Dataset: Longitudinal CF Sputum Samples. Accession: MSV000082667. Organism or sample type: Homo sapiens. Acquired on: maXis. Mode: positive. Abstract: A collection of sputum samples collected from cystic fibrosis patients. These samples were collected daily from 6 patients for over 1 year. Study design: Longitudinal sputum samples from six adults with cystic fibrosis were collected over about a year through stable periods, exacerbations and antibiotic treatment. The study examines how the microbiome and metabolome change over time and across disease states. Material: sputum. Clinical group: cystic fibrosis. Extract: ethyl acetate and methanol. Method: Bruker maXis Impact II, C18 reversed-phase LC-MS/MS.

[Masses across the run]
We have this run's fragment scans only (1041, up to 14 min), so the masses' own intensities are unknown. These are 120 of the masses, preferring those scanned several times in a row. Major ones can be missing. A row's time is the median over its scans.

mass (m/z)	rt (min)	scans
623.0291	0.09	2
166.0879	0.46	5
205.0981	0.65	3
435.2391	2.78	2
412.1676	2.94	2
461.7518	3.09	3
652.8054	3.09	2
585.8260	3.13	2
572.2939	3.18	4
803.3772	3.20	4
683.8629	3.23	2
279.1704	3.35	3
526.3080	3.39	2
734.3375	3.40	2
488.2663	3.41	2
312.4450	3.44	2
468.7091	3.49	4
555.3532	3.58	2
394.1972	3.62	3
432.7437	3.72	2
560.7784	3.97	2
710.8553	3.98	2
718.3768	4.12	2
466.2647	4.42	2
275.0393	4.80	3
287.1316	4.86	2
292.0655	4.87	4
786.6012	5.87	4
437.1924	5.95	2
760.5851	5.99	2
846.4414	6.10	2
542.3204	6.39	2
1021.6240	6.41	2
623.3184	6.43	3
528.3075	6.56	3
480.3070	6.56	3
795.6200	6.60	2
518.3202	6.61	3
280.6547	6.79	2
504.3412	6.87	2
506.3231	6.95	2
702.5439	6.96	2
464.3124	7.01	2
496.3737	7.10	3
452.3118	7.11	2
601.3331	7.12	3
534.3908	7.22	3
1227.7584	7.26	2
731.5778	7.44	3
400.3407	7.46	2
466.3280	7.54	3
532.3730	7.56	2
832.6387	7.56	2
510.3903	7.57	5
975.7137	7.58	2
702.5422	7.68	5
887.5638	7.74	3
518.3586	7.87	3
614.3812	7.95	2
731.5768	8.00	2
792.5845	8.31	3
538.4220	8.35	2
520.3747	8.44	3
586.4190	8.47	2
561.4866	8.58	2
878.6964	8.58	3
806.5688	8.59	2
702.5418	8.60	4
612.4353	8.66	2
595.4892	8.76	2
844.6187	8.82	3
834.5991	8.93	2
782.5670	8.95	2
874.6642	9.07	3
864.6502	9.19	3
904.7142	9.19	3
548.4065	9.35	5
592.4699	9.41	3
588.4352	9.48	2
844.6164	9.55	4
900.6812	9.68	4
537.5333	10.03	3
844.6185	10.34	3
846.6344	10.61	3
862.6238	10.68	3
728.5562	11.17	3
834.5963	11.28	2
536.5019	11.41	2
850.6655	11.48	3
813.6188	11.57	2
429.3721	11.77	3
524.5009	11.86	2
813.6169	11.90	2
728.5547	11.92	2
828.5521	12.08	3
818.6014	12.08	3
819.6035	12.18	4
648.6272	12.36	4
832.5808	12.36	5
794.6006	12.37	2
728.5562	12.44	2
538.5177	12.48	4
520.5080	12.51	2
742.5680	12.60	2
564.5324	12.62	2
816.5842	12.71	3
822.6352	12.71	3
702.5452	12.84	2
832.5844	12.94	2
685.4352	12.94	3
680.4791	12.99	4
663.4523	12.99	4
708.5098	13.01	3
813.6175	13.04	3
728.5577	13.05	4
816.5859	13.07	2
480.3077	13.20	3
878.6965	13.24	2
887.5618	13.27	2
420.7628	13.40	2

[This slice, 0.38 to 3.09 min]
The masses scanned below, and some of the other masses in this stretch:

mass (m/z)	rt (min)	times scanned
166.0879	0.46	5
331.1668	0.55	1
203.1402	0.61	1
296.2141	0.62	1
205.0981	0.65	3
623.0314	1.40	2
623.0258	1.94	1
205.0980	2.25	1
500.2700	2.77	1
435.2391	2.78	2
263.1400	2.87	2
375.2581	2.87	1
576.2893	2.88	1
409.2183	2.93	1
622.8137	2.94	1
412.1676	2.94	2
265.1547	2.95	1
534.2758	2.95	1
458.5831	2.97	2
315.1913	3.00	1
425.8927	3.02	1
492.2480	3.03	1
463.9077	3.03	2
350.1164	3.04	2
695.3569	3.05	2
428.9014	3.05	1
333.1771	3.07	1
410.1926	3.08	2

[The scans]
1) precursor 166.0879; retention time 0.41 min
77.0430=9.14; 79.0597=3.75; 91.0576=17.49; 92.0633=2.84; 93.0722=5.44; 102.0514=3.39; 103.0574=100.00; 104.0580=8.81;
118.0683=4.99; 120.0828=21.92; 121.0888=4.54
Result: Tentative composition C9H12NO2+. Much of the strong signal is not assigned to this ion.

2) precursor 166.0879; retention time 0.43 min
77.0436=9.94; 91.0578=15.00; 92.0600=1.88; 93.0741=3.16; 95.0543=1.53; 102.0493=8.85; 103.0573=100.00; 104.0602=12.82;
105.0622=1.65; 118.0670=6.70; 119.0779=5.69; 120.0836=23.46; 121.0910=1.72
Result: Tentative composition C9H12NO2+. Much of the strong signal is not assigned to this ion.

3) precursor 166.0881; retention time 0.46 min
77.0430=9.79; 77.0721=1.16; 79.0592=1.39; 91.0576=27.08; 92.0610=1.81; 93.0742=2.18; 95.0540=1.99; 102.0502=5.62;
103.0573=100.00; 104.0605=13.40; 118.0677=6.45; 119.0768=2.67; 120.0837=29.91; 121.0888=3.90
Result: Tentative composition C9H12NO2+. Much of the strong signal is not assigned to this ion.

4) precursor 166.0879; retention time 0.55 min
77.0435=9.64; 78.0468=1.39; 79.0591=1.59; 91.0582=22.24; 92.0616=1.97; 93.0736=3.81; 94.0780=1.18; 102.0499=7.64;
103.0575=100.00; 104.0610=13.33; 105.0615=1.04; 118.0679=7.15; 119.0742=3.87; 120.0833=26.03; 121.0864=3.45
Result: Tentative composition C9H12NO2+. Much of the strong signal is not assigned to this ion.

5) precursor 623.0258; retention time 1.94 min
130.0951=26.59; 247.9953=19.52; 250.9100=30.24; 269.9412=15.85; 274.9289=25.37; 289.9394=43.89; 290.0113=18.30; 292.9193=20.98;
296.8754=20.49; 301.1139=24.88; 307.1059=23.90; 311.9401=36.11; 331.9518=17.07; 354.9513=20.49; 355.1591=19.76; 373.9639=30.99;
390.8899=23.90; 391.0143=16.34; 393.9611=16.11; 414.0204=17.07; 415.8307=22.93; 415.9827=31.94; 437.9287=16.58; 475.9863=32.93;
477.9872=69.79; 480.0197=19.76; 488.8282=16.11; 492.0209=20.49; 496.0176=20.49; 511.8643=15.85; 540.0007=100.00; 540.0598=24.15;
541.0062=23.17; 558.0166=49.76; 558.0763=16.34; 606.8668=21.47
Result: Likely inorganic or metal-containing ion. This scan alone may not settle the call. Estimated probability 0.75.

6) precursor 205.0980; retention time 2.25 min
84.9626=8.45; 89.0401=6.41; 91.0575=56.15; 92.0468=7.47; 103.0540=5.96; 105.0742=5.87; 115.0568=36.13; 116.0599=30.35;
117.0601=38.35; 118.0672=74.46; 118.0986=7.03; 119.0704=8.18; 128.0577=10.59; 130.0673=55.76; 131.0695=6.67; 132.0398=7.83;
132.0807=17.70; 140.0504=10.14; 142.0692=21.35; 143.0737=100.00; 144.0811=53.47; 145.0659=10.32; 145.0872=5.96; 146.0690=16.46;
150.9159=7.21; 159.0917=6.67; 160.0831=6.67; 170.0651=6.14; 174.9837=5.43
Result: Tentative composition C11H13N2O2+. This scan alone may not settle the call. Much of the strong signal is not assigned to this ion.

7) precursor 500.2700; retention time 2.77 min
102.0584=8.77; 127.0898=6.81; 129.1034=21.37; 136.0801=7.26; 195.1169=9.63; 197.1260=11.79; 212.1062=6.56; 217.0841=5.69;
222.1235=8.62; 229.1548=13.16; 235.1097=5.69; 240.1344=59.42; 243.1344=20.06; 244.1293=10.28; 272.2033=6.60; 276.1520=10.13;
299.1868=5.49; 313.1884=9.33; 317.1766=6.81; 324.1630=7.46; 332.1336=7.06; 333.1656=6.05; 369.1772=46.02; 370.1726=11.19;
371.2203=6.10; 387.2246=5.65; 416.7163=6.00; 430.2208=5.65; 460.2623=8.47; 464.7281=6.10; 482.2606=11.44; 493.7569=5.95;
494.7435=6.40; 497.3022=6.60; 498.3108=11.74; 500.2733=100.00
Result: Tentative composition C22H38N5O8+. Estimated probability 0.57.
Annotated peaks: 195.1169 C15H15+ | 197.1260 C8H15N5O+• | 212.1062 C14H14NO+ | 222.1235 C11H16N3O2+ | 229.1548 C11H21N2O3+ | 240.1344 C11H18N3O3+ | 243.1344 C11H19N2O4+ | 244.1293 C10H18N3O4+ | 299.1868 C16H27O5+ | 317.1766 C19H25O4+ | 332.1336 C14H22NO8+ | 333.1656 C14H25N2O7+ | 369.1772 C16H25N4O6+ | 370.1726 C15H24N5O6+ | 371.2203 C21H29N3O3+• | 387.2246 C17H31N4O6+ | 482.2606 C22H36N5O7+ loss of H2O | 500.2733 C22H38N5O8+ (precursor)

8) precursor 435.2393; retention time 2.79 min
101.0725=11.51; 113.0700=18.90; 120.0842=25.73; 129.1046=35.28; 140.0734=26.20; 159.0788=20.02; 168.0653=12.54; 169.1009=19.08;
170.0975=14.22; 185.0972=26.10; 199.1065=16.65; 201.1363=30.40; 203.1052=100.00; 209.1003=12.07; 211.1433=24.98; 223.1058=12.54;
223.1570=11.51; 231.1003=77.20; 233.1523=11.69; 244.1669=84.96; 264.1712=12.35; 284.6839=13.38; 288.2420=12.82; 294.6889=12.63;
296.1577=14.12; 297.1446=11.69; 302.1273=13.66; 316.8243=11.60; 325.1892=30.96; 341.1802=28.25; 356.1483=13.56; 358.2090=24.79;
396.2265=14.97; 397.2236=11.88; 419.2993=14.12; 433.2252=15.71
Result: Low-mass fragments fit 170.0975 C12H12N+, 169.1009 C13H13+, 113.0700 C5H9N2O+. Formula: undetermined. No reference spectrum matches.

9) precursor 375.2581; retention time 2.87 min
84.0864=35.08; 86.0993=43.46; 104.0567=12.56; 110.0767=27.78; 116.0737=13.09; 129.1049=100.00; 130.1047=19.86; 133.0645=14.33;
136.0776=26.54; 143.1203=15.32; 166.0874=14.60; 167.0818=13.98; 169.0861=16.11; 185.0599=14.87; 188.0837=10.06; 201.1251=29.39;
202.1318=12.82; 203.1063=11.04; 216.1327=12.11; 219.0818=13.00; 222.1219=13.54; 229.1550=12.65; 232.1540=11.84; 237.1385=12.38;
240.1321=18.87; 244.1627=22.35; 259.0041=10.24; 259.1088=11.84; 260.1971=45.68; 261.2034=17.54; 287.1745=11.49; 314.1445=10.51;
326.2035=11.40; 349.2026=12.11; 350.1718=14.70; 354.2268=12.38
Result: Formula: undetermined. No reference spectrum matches.

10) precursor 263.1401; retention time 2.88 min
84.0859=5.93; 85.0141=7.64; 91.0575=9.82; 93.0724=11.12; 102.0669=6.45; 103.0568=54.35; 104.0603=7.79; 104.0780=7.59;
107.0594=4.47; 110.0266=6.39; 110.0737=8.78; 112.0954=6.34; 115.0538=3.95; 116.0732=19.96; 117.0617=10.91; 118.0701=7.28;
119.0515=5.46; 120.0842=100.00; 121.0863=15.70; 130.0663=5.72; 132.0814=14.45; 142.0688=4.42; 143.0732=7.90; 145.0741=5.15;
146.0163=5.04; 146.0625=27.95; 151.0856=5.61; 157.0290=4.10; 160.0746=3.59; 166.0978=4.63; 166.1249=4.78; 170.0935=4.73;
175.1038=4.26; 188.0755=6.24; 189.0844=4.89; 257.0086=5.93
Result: Tentative composition C14H19N2O3+. This scan alone may not settle the call. Much of the strong signal is not assigned to this ion.

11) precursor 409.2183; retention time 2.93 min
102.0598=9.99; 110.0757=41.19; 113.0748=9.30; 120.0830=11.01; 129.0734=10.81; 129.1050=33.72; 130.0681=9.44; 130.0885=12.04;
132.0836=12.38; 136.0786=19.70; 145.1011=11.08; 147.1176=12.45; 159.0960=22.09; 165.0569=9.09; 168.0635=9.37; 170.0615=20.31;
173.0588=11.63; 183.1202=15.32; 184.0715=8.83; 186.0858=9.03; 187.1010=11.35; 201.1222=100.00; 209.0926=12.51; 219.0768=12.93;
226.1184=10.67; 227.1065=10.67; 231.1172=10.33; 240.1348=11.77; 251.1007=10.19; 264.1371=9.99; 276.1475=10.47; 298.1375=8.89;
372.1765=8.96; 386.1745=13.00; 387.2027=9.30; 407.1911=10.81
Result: Low-mass fragments fit 147.1176 C11H15+, 145.1011 C11H13+. Formula: undetermined. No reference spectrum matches.

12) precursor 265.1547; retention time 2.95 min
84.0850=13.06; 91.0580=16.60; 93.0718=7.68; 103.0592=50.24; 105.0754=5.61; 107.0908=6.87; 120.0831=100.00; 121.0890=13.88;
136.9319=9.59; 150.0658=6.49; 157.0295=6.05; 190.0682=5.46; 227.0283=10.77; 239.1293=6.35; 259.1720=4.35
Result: The ion is C14H21N2O3+. This scan alone may not settle the call. Much of the strong signal is not assigned to this ion.

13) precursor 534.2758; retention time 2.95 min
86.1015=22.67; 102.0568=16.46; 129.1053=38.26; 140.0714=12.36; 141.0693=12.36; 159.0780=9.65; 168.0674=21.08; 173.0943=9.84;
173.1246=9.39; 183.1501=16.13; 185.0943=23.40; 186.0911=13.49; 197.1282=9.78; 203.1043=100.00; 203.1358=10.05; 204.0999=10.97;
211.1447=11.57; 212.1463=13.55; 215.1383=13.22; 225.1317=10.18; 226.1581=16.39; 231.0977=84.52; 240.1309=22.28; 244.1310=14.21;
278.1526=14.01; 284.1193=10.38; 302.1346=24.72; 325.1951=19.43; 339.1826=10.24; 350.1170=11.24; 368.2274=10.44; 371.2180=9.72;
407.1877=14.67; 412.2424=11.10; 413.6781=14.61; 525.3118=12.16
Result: Tentative composition C22H40N5O10+. Estimated probability 0.59.
Annotated peaks: 140.0714 C7H10NO2+ | 141.0693 C11H9+ | 168.0674 C11H8N2+• | 183.1501 C10H19N2O+ | 185.0943 C11H11N3+• | 186.0911 C12H12NO+ | 197.1282 C10H17N2O2+ | 203.1043 C11H13N3O+• | 211.1447 C11H19N2O2+ | 215.1383 C10H19N2O3+ | 226.1581 C16H20N+ | 231.0977 C9H15N2O5+ | 240.1309 C6H18N5O5+ | 302.1346 C12H20N3O6+ | 339.1826 C19H23N4O2+ | 371.2180 C18H31N2O6+ | 407.1877 C16H29N3O9+•

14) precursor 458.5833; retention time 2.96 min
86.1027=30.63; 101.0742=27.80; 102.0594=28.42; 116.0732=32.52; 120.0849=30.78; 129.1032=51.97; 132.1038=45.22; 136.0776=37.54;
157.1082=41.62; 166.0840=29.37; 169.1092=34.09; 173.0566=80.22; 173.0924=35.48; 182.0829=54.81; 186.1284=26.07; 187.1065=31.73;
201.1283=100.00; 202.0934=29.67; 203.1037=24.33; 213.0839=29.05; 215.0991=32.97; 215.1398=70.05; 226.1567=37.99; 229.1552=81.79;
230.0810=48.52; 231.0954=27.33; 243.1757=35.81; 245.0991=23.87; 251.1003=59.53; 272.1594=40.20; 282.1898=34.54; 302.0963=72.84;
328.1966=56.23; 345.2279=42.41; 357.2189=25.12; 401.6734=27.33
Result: Low-mass fragments fit 157.1082 C6H13N4O+, 129.1032 C6H13N2O+. Formula: undetermined. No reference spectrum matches.

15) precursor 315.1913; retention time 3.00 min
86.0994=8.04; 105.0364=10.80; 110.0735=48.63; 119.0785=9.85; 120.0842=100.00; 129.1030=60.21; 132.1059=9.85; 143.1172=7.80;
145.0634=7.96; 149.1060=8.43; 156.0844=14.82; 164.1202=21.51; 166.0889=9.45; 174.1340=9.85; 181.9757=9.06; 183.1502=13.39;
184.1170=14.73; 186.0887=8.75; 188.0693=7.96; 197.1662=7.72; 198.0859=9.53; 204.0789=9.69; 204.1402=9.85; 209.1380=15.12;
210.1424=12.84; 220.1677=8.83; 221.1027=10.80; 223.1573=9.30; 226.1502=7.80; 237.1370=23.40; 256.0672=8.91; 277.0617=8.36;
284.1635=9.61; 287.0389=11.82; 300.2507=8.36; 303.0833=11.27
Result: Tentative composition C15H27N2O5+. This scan alone may not settle the call.

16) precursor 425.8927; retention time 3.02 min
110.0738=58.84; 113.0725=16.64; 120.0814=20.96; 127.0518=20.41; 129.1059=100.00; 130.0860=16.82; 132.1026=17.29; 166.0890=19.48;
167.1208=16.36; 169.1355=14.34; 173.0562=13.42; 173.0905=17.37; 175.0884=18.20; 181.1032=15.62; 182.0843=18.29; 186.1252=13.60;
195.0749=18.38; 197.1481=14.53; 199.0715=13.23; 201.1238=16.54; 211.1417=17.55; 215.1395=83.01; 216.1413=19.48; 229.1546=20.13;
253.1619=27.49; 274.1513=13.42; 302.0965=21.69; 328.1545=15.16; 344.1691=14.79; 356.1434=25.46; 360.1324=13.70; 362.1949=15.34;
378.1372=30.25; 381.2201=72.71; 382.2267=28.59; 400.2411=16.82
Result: Low-mass fragments fit 132.1026 C6H14NO2+, 120.0814 C8H10N+. Commonly read as 120.0814 (phenylalanine immonium), though other structures fit. Formula: undetermined. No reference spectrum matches.

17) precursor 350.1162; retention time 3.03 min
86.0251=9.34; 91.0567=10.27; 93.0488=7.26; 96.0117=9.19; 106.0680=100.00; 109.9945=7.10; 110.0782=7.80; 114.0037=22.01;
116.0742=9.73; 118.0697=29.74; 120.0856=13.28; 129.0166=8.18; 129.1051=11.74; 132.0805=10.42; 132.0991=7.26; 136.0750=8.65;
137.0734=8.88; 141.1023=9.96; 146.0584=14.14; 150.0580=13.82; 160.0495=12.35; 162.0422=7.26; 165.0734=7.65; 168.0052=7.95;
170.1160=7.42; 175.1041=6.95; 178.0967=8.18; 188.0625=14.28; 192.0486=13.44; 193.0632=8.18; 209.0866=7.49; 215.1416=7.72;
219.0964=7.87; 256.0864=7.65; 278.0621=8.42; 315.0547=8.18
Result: Tentatively Ampicillin, CC1(C)SC2C(NC(=O)C(N)c3ccccc3)C(=O)N2C1C(=O)O or a related isomer (C16H19N3O4S, [M+H]+). Estimated probability 0.58.
Annotated peaks: 91.0567 C4H11S+ | 93.0488 C2H9N2S+ | 96.0117 CH6NO2S+ | 106.0680 C4H12NS+ | 132.0805 C9H10N+ | 136.0750 C8H10NO+ | 137.0734 C4H13N2OS+ | 141.1023 C7H13N2O+ | 150.0580 C5H12NO2S+ | 165.0734 C10H13S+ | 178.0967 C9H12N3O+ | 192.0486 C10H10NOS+ | 193.0632 C6H13N2O3S+ | 219.0964 C12H15N2S+

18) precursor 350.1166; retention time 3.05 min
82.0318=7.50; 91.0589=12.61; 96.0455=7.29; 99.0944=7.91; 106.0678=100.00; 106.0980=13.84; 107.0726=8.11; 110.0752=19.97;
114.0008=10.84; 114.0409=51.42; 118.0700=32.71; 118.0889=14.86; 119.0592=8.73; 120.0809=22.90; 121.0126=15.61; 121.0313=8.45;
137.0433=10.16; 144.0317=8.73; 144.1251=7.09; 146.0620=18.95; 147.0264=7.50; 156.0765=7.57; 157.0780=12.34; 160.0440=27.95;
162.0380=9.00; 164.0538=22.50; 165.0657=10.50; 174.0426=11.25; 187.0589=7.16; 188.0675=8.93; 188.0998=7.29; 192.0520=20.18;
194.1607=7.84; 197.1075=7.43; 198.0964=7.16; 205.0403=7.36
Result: Tentatively Ampicillin, CC1(C)SC2C(NC(=O)C(N)c3ccccc3)C(=O)N2C1C(=O)O or a related isomer (C16H19N3O4S, [M+H]+). Estimated probability 0.58.
Annotated peaks: 106.0678 C4H12NS+ | 106.0980 C3H12N3O+ | 114.0008 C4H4NOS+ | 120.0809 C8H10N+ | 121.0313 C4H9O2S+ | 147.0264 C9H7S+ | 156.0765 C6H10N3O2+ | 162.0380 C9H8NS+ | 164.0538 C9H10NS+ | 165.0657 C8H9N2O2+ | 174.0426 C9H6N2O2+• | 188.0675 C6H10N3O4+ | 192.0520 C9H8N2O3+• | 197.1075 C13H13N2+

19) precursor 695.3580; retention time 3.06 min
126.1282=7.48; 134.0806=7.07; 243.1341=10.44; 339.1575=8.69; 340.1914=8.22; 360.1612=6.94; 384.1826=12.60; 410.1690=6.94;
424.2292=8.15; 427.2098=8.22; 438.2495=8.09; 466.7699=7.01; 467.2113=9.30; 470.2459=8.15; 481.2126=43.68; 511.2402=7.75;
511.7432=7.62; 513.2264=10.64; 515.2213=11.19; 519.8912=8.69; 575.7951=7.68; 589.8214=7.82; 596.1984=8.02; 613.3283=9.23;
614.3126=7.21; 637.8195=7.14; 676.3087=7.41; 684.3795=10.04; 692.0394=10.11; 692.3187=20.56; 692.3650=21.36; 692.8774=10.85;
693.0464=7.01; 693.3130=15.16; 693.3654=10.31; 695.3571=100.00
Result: Low-mass fragments fit 134.0806 C5H12NO3+, 126.1282 C8H16N+. Formula: undetermined. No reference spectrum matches.

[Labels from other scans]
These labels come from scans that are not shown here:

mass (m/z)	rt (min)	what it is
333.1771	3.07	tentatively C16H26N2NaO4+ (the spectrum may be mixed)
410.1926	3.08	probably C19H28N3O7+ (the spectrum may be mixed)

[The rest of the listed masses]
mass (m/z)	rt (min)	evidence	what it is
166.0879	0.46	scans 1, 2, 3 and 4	tentatively C9H12NO2+ (the spectrum may be mixed)
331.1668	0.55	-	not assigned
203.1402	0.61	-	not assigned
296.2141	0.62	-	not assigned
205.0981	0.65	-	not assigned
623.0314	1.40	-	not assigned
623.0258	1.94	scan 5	probably an inorganic or metal-containing ion
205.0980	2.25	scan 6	tentatively C11H13N2O2+ (the spectrum may be mixed)
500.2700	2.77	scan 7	tentatively C22H38N5O8+
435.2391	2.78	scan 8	not assigned
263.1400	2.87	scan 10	tentatively C14H19N2O3+ (the spectrum may be mixed)
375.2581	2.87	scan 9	not assigned
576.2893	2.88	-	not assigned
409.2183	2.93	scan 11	not assigned
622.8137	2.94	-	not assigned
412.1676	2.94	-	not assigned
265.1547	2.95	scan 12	probably C14H21N2O3+ (the spectrum may be mixed)
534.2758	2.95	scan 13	tentatively C22H40N5O10+
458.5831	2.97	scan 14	not assigned
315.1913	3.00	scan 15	tentatively C15H27N2O5+
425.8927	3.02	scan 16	not assigned
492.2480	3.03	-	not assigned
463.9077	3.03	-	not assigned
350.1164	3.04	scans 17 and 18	tentatively Ampicillin or an isomer, C16H19N3O4S [M+H]+
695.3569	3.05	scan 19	not assigned
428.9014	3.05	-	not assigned